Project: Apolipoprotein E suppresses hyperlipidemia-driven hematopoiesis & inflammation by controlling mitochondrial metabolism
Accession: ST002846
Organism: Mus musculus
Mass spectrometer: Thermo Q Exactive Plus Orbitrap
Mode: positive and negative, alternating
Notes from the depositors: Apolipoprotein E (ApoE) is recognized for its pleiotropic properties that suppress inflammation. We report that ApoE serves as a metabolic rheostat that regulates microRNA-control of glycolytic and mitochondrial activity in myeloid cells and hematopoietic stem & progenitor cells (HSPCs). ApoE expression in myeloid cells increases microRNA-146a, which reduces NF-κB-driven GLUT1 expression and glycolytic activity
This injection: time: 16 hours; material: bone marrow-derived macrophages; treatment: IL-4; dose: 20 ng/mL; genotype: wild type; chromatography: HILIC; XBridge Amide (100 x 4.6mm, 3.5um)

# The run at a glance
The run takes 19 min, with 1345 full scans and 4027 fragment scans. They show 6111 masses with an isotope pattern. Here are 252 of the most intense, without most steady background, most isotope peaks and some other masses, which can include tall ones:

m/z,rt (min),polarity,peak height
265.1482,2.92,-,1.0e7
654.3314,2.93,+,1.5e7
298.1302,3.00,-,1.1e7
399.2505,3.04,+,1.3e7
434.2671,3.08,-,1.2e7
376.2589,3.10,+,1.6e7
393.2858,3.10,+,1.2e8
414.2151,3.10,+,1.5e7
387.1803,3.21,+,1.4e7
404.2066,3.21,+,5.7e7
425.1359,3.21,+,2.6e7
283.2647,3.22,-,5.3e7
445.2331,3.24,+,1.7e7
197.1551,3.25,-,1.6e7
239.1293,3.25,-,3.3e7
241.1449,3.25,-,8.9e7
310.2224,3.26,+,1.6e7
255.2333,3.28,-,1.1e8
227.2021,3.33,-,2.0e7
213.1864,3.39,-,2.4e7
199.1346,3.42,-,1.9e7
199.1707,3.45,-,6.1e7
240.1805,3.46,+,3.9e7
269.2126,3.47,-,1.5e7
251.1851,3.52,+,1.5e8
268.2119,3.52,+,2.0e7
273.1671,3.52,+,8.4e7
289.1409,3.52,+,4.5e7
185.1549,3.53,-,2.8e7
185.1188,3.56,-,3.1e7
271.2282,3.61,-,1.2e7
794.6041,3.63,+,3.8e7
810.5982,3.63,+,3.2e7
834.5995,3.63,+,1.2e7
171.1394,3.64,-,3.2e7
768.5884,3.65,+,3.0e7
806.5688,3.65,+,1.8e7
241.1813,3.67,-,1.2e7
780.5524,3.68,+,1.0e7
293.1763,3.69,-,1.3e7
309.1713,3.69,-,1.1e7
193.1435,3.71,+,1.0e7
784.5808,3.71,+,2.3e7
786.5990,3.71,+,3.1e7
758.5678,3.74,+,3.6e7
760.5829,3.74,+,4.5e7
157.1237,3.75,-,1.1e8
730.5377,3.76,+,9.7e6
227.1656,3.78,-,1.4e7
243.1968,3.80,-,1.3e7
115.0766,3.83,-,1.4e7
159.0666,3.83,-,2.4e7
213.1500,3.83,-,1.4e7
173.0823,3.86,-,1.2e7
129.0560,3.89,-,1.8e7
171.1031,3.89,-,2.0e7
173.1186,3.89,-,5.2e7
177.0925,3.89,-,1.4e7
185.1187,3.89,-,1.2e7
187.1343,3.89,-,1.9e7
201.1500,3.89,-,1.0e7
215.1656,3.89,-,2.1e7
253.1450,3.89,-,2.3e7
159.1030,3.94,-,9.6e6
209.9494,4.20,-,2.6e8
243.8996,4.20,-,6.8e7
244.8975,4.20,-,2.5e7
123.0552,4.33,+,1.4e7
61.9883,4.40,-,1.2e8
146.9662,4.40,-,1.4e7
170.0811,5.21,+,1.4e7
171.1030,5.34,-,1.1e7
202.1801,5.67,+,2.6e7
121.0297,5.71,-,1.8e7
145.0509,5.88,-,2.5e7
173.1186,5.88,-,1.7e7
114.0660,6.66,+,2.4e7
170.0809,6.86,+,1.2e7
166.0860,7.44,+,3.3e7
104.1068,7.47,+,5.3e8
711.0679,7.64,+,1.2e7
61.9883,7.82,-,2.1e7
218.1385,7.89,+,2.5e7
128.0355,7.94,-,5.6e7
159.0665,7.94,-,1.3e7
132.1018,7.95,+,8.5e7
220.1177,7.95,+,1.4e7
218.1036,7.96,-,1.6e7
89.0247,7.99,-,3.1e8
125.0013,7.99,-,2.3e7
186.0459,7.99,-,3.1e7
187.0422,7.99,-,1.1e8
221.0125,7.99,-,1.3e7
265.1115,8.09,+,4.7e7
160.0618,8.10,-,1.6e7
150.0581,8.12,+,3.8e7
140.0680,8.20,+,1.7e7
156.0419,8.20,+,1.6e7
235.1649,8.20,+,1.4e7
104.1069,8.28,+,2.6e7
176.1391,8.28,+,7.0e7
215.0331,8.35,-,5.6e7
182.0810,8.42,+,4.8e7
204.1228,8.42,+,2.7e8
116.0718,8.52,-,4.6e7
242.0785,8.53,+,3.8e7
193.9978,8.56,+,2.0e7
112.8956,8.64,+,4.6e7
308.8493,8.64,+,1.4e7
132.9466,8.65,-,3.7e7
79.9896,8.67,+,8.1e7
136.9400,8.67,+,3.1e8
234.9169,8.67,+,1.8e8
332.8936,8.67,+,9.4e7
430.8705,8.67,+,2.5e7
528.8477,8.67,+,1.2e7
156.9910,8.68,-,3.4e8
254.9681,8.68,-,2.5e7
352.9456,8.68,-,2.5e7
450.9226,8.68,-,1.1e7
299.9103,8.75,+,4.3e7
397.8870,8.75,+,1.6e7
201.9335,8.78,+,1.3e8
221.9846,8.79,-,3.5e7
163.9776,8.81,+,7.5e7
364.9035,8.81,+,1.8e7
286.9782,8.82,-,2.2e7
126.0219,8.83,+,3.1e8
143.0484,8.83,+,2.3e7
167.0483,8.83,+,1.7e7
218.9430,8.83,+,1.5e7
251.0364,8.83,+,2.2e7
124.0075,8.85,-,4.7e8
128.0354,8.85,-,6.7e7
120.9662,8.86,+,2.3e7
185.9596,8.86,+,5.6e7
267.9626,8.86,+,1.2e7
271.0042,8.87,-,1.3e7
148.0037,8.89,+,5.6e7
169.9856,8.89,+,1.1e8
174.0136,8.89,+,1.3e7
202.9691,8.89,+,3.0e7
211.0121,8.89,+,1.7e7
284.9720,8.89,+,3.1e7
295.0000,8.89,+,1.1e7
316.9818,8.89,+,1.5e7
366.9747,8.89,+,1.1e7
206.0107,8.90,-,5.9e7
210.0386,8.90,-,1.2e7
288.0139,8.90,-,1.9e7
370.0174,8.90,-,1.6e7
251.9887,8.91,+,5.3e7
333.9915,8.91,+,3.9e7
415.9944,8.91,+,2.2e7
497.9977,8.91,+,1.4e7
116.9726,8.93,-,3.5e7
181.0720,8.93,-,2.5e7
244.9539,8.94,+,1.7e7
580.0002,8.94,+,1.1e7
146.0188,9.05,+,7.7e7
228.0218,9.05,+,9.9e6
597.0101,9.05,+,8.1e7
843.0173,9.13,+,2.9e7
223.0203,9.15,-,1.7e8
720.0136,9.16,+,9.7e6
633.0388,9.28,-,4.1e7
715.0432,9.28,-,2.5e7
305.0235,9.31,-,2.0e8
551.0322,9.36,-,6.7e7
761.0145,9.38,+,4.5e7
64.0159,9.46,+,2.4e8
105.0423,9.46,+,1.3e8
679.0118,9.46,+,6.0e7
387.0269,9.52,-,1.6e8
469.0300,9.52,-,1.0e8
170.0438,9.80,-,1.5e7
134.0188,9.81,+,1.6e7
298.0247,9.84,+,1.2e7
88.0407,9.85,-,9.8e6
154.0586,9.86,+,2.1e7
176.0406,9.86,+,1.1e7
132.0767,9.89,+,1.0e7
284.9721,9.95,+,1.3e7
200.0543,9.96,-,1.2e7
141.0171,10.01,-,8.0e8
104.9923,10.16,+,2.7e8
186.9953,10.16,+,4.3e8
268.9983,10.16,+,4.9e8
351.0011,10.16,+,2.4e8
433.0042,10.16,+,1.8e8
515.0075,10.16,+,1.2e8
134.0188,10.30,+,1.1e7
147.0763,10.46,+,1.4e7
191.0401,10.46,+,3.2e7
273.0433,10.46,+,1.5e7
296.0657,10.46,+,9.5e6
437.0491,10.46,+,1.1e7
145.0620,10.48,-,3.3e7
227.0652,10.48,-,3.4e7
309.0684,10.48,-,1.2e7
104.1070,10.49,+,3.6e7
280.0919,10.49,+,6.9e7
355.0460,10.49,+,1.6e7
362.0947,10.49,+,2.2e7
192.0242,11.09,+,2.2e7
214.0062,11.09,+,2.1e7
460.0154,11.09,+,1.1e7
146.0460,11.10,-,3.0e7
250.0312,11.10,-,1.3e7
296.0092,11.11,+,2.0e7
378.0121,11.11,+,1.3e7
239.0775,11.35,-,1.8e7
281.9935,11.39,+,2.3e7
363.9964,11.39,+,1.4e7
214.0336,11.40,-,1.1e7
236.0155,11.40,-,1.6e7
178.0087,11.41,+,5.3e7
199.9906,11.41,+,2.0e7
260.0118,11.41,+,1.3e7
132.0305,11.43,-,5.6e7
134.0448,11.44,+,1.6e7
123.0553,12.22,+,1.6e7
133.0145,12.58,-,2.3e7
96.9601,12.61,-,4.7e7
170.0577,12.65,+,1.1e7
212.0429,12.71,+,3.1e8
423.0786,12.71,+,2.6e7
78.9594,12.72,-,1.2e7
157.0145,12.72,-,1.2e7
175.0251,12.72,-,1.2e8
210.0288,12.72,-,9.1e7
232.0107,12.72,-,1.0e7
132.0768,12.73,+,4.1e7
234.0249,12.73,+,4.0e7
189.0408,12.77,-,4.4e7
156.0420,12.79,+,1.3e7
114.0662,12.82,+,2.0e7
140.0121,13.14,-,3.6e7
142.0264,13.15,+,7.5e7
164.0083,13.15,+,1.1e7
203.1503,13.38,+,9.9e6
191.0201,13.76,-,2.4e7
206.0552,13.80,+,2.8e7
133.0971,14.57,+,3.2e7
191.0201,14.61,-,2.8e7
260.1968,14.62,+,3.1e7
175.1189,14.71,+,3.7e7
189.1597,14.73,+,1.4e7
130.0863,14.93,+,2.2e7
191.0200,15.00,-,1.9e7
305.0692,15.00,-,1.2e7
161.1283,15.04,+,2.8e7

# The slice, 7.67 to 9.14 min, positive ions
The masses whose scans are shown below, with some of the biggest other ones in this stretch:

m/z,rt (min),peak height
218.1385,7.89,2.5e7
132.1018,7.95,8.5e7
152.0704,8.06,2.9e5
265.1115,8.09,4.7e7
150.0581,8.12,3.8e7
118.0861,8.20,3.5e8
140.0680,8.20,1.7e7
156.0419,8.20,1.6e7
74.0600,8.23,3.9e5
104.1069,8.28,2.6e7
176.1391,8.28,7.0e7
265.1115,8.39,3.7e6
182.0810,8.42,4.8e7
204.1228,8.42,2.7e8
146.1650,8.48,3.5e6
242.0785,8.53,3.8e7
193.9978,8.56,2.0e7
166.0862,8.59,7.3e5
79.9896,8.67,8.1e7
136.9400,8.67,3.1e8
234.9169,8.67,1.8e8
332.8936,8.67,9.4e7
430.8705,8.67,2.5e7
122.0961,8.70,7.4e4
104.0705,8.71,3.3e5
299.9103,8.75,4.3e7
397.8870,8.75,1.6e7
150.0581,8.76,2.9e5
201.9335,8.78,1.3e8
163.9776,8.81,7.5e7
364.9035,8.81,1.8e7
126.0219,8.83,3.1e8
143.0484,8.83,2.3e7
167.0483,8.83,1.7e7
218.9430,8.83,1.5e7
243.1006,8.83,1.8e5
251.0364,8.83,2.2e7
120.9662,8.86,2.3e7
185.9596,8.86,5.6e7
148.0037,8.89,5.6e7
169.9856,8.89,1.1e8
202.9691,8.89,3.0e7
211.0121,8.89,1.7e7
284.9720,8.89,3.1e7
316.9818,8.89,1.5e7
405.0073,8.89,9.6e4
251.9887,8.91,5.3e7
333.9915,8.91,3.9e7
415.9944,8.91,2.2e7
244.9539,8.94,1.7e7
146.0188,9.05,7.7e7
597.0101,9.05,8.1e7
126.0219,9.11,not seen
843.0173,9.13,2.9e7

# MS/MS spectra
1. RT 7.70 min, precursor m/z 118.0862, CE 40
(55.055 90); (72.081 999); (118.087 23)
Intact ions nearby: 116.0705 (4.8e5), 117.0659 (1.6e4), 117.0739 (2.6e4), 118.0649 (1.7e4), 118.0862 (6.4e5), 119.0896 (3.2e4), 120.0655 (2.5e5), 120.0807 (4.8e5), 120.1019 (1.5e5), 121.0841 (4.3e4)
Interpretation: The ion is C5H12NO2+. Likely class: Carboxylic acids and derivatives.
Assigned peaks: 55.055: C4H7+ (loss of CH5NO2); 72.081: C4H10N+ (loss of CH2O2); 118.087: C5H12NO2+ precursor

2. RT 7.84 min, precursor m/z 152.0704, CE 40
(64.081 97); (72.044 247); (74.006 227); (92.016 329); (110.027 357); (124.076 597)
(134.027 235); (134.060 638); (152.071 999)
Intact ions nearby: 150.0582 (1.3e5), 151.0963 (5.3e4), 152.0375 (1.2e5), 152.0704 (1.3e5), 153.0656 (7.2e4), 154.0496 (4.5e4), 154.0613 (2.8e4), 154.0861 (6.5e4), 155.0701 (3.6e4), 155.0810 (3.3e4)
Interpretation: The ion is C8H10NO2+.
Assigned peaks: 72.044: C3H6NO+ (loss of C5H4O); 124.076: C7H10NO+ (loss of CO); 134.060: C8H8NO+ (loss of H2O); 152.071: C8H10NO2+ precursor
Structure candidates, most likely first: 4-methyl-3,4-dihydropyridine-3,5-dicarbaldehyde, CC1C(C=O)=CN=CC1C=O as [M+H]+, p=11%; 3-but-2-enylpyrrole-2,5-dione, CC=CCC1=CC(=O)NC1=O as [M+H]+, p=5%; pyridoxine, Cc1ncc(CO)c(CO)c1O as [M+H-H2O]+, p=4%; something else, p=80%

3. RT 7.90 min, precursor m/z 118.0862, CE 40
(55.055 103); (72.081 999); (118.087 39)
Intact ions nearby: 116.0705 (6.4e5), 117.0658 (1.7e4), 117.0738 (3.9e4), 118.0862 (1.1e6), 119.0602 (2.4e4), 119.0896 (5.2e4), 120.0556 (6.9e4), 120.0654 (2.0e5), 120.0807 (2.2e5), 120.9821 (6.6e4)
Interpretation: The ion is C5H12NO2+. Likely class: Carboxylic acids and derivatives.
Assigned peaks: 55.055: C4H7+ (loss of CH5NO2); 72.081: C4H10N+ (loss of CH2O2); 118.087: C5H12NO2+ precursor

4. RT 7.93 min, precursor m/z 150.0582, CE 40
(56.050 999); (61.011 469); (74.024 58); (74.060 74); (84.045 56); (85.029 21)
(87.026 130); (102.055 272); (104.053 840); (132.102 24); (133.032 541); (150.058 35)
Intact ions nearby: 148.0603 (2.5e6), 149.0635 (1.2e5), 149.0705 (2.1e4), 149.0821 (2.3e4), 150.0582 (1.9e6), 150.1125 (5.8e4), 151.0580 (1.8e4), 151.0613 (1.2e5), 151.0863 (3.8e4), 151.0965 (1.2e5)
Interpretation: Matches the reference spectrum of Methionine. Formula C5H11NO2S, ion [M+H]+, structure CSCCC(N)C(=O)O.
Assigned peaks: 56.050: C3H6N+ (loss of C2H6O2S); 61.011: C2H5S+ (loss of C3H7NO2); 74.024: C2H4NO2+ (loss of C3H8S); 74.060: C3H8NO+ (loss of C2H4OS); 84.045: C4H6NO+; 85.029: C4H5O2+; 87.026: C4H7S+ (loss of CH5NO2); 102.055: C4H8NO2+ (loss of CH4S); 104.053: C4H10NS+ (loss of CH2O2); 133.032: C5H9O2S+ (loss of NH3); 150.058: C5H12NO2S+ precursor

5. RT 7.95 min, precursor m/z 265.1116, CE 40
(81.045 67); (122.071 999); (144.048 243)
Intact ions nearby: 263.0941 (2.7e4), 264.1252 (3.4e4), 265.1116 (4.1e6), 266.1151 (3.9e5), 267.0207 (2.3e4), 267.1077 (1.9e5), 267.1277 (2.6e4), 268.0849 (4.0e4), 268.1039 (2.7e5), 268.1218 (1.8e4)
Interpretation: The ion is C12H17N4OS+. Likely class: Diazines.
Assigned peaks: 81.045: C4H5N2+; 122.071: C6H8N3+; 144.048: C6H10NOS+

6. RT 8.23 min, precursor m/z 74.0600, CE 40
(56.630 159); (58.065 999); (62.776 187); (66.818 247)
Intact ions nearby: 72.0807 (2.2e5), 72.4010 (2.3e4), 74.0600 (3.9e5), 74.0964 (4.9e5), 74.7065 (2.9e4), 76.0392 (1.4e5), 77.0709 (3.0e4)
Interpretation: The ion is C3H8NO+. Possibly formed in the source. The spectrum may be mixed.

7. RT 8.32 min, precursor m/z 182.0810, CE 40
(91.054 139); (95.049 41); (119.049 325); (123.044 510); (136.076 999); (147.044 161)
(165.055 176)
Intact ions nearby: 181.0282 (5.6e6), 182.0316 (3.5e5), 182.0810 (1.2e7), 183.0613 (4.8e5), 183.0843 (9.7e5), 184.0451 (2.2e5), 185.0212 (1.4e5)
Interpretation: C9H11NO3, seen as [M+H]+. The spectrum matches Tyrosine, c1cc(O)ccc1CC(N)C(=O)O (MSI level 2).
Assigned peaks: 91.054: C7H7+ (loss of C2H5NO3); 95.049: C6H7O+ (loss of C3H5NO2); 119.049: C8H7O+ (loss of CH5NO2); 123.044: C7H7O2+ (loss of C2H5NO); 136.076: C8H10NO+ (loss of CH2O2); 147.044: C9H7O2+ (loss of H2O + NH3); 165.055: C9H9O3+ (loss of NH3)

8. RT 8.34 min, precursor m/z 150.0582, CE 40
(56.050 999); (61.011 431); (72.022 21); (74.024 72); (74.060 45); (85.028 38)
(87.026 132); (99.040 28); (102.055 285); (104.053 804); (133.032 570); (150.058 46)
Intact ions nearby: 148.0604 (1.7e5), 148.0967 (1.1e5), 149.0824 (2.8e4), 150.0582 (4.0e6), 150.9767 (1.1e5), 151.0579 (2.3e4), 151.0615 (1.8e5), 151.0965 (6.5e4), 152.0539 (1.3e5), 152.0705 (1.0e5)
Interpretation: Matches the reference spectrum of Methionine. Formula C5H11NO2S, ion [M+H]+, structure CSCCC(N)C(=O)O. (Organic acids and derivatives > Carboxylic acids and derivatives).
Assigned peaks: 56.050: C3H6N+ (loss of C2H6O2S); 61.011: C2H5S+ (loss of C3H7NO2); 74.024: C2H4NO2+ (loss of C3H8S); 74.060: C3H8NO+ (loss of C2H4OS); 85.028: C4H5O2+; 87.026: C4H7S+ (loss of CH5NO2); 102.055: C4H8NO2+ (loss of CH4S); 104.053: C4H10NS+ (loss of CH2O2); 133.032: C5H9O2S+ (loss of NH3); 150.058: C5H12NO2S+ precursor

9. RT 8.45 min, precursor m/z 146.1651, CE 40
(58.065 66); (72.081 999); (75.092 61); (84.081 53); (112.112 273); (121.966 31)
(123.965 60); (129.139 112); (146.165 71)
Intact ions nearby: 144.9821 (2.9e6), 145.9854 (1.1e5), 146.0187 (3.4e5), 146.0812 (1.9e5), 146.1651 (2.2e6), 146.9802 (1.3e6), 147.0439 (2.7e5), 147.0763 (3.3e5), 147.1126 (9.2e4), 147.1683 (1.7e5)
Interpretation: Putatively spermidine (C7H19N3, [M+H]+): NCCCCNCCCN. Belongs to Organonitrogen compounds.
Assigned peaks: 58.065: C3H8N+ (loss of C4H12N2); 72.081: C4H10N+ (loss of C3H10N2); 75.092: C3H11N2+ (loss of C4H9N); 129.139: C7H17N2+ (loss of NH3); 146.165: C7H20N3+ precursor

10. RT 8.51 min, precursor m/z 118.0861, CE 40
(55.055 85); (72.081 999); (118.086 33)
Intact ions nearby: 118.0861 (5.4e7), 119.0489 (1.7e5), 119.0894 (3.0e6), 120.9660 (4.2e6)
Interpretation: The ion is C5H12NO2+.
Assigned peaks: 55.055: C4H7+ (loss of CH5NO2); 72.081: C4H10N+ (loss of CH2O2); 118.086: C5H12NO2+ precursor

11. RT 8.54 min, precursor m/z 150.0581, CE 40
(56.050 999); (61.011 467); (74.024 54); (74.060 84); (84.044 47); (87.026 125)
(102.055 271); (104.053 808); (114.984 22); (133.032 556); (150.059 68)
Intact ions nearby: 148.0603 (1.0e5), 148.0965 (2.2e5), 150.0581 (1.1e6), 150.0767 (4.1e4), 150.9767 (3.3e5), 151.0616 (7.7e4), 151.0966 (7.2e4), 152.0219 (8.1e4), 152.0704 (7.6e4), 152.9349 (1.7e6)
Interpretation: C5H11NO2S, seen as [M+H]+. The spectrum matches Methionine, CSCCC(N)C(=O)O (MSI level 2). Stereochemistry is not determined.
Assigned peaks: 56.050: C3H6N+ (loss of C2H6O2S); 61.011: C2H5S+ (loss of C3H7NO2); 74.024: C2H4NO2+ (loss of C3H8S); 74.060: C3H8NO+ (loss of C2H4OS); 84.044: C4H6NO+; 87.026: C4H7S+ (loss of CH5NO2); 102.055: C4H8NO2+ (loss of CH4S); 104.053: C4H10NS+ (loss of CH2O2); 133.032: C5H9O2S+ (loss of NH3); 150.059: C5H12NO2S+ precursor

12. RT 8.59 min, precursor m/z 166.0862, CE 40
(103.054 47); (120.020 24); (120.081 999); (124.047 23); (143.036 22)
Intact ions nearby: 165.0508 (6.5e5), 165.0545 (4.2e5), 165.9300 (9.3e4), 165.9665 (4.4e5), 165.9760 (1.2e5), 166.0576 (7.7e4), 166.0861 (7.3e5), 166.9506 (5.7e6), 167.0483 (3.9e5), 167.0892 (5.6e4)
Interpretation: Putatively Phenylalanine (C9H11NO2, [M+H]+): NC(Cc1ccccc1)C(=O)O Regioisomers cannot be ruled out by MS2. Compound class: Organic acids and derivatives / Carboxylic acids and derivatives.
Assigned peaks: 103.054: C8H7+ (loss of CH5NO2); 120.081: C8H10N+ (loss of CH2O2)

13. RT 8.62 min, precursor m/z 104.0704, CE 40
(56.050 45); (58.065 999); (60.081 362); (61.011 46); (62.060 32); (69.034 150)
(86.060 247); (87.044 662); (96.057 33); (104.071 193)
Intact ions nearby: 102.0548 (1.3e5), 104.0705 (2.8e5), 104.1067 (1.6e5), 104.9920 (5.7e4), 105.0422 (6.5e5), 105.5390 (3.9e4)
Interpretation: Ion C4H10NO2+, likely [M+H]+ of C4H9NO2; structure open.
Assigned peaks: 56.050: C3H6N+ (loss of CH4O2); 58.065: C3H8N+ (loss of CH2O2); 60.081: C3H10N+ (loss of CO2); 69.034: C4H5O+ (loss of H2O + NH3); 86.060: C4H8NO+ (loss of H2O); 87.044: C4H7O2+ (loss of NH3); 104.071: C4H10NO2+ precursor

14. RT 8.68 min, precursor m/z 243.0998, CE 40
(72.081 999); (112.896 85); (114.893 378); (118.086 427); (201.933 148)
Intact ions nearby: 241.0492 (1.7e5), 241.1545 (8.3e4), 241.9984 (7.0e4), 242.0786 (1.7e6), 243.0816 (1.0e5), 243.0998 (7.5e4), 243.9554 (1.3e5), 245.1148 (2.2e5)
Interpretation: Small ions: 118.086 C5H12NO2+, 72.081 C4H10N+. No formula scored well. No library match. The spectrum may be mixed.

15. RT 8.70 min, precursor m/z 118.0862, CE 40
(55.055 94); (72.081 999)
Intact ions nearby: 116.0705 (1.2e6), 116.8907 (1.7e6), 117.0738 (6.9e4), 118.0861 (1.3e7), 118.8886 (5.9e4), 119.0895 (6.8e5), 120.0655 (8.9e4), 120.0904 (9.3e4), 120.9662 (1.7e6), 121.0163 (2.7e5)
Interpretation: The ion is C5H12NO2+. Likely class: Carboxylic acids and derivatives.
Assigned peaks: 55.055: C4H7+ (loss of CH5NO2); 72.081: C4H10N+ (loss of CH2O2)

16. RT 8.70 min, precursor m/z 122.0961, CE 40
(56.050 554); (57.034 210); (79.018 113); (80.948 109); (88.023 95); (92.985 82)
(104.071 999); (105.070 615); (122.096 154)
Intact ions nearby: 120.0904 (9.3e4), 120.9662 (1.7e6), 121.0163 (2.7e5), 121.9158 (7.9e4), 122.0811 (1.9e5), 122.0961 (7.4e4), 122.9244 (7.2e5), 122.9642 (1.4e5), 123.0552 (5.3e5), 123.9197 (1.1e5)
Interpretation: The ion is C8H12N+. The spectrum may be mixed.

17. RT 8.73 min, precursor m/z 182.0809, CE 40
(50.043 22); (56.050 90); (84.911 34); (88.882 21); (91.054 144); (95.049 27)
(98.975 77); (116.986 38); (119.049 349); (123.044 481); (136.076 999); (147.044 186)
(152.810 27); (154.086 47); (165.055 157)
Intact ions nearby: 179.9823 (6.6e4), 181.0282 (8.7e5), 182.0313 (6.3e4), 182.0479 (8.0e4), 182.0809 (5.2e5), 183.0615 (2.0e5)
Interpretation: Neutral formula C9H11NO3 ([M+H]+); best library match Tyrosine, SMILES NC(Cc1ccc(O)cc1)C(=O)O. Class: Organic acids and derivatives / Carboxylic acids and derivatives.
Assigned peaks: 91.054: C7H7+ (loss of C2H5NO3); 95.049: C6H7O+ (loss of C3H5NO2); 119.049: C8H7O+ (loss of CH5NO2); 123.044: C7H7O2+ (loss of C2H5NO); 136.076: C8H10NO+ (loss of CH2O2); 147.044: C9H7O2+ (loss of H2O + NH3); 165.055: C9H9O3+ (loss of NH3)

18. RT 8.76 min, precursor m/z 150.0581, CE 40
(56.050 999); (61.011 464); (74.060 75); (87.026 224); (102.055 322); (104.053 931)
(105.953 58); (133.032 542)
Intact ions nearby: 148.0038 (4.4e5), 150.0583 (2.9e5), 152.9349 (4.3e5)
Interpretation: [M+H]+, C5H11NO2S, OC(=O)C(N)CCSC, Methionine [level 2] Regioisomers cannot be ruled out by MS2. Class: Carboxylic acids and derivatives.
Assigned peaks: 56.050: C3H6N+ (loss of C2H6O2S); 61.011: C2H5S+ (loss of C3H7NO2); 74.060: C3H8NO+ (loss of C2H4OS); 87.026: C4H7S+ (loss of CH5NO2); 102.055: C4H8NO2+ (loss of CH4S); 104.053: C4H10NS+ (loss of CH2O2); 133.032: C5H9O2S+ (loss of NH3)

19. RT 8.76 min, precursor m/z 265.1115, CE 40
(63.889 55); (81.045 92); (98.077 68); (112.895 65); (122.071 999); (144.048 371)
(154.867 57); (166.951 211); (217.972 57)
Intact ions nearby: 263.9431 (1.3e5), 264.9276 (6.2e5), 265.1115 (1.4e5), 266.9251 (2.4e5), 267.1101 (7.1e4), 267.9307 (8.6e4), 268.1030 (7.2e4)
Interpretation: The ion is C12H17N4OS+. Likely class: Diazines.
Assigned peaks: 81.045: C4H5N2+; 122.071: C6H8N3+; 144.048: C6H10NOS+

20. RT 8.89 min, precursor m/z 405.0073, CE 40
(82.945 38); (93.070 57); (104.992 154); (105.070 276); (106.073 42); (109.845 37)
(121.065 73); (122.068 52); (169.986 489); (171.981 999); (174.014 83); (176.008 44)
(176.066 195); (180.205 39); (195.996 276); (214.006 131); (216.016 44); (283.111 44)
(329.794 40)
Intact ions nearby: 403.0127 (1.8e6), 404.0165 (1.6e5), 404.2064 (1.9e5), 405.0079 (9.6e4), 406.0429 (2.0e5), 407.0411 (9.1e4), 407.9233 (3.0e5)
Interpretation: Small ions: 105.070 C8H9+, 93.070 C7H9+. No formula scored well. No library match.

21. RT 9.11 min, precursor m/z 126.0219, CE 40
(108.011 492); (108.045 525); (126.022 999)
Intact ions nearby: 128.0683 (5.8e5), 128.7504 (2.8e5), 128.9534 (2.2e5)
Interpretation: Likely Taurine, NCCS(=O)(=O)O (C2H7NO3S, [M+H]+).

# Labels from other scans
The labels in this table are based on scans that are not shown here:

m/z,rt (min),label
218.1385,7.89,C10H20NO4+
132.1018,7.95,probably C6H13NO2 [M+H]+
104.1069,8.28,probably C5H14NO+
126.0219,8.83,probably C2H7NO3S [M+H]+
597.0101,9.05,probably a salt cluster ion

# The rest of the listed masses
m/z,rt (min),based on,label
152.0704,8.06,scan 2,C8H10NO2+
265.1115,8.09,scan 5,C12H17N4OS+
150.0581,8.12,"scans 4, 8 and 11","putatively Methionine, C5H11NO2S [M+H]+"
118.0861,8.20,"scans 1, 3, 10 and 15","C5H12NO2+, which with 140.0680 and 156.0419 fits [M+H]+ of C5H11NO2"
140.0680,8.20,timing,probably [M+Na]+ of the molecule that gives 118.0861 (C5H11NO2)
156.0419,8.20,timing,probably [M+K]+ of the molecule that gives 118.0861 (C5H11NO2)
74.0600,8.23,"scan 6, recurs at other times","probably C3H8NO+ (the spectrum may be mixed) (perhaps background, or a peak's tail)"
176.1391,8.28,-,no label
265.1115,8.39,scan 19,C12H17N4OS+
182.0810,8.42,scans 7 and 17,"putatively Tyrosine, C9H11NO3 [M+H]+"
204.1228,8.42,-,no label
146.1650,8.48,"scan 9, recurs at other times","putatively spermidine, C7H19N3 [M+H]+ (perhaps background, or a peak's tail)"
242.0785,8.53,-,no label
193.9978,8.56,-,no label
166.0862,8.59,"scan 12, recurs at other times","putatively Phenylalanine, C9H11NO2 [M+H]+ (perhaps background, or a peak's tail)"
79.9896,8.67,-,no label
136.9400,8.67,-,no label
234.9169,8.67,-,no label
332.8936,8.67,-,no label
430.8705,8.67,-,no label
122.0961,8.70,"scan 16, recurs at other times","probably C8H12N+ (the spectrum may be mixed) (perhaps background, or a peak's tail)"
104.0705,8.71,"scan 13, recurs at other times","probably C4H9NO2 [M+H]+ (perhaps background, or a peak's tail)"
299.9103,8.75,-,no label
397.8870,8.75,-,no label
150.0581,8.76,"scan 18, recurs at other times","putatively Methionine, C5H11NO2S [M+H]+ (perhaps background, or a peak's tail)"
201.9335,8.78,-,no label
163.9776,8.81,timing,probably [M+K]+ of the molecule that gives 126.0219 (C2H7NO3S)
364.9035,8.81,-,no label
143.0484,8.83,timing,probably [M+NH4]+ of the molecule that gives 126.0219 (C2H7NO3S)
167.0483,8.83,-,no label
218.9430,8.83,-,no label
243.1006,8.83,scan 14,no label
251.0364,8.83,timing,probably [2M+H]+ of the molecule that gives 126.0219 (C2H7NO3S)
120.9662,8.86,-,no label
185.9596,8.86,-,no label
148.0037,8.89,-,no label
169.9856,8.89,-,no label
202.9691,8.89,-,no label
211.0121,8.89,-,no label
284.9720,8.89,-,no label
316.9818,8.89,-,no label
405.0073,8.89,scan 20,no label
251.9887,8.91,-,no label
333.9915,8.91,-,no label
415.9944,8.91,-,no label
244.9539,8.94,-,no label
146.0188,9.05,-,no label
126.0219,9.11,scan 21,"likely Taurine, C2H7NO3S [M+H]+ (not in the survey scan, so doubtful)"
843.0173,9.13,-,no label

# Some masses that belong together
- At 8.20 min, 3 masses probably come from one molecule, C5H11NO2: 118.0861 [M+H]+, 140.0680 [M+Na]+ and 156.0419 [M+K]+.
- At 8.83 min, 4 masses probably come from one molecule, C2H7NO3S: 126.0219 [M+H]+, 143.0484 [M+NH4]+, 163.9776 [M+K]+ and 251.0364 [2M+H]+.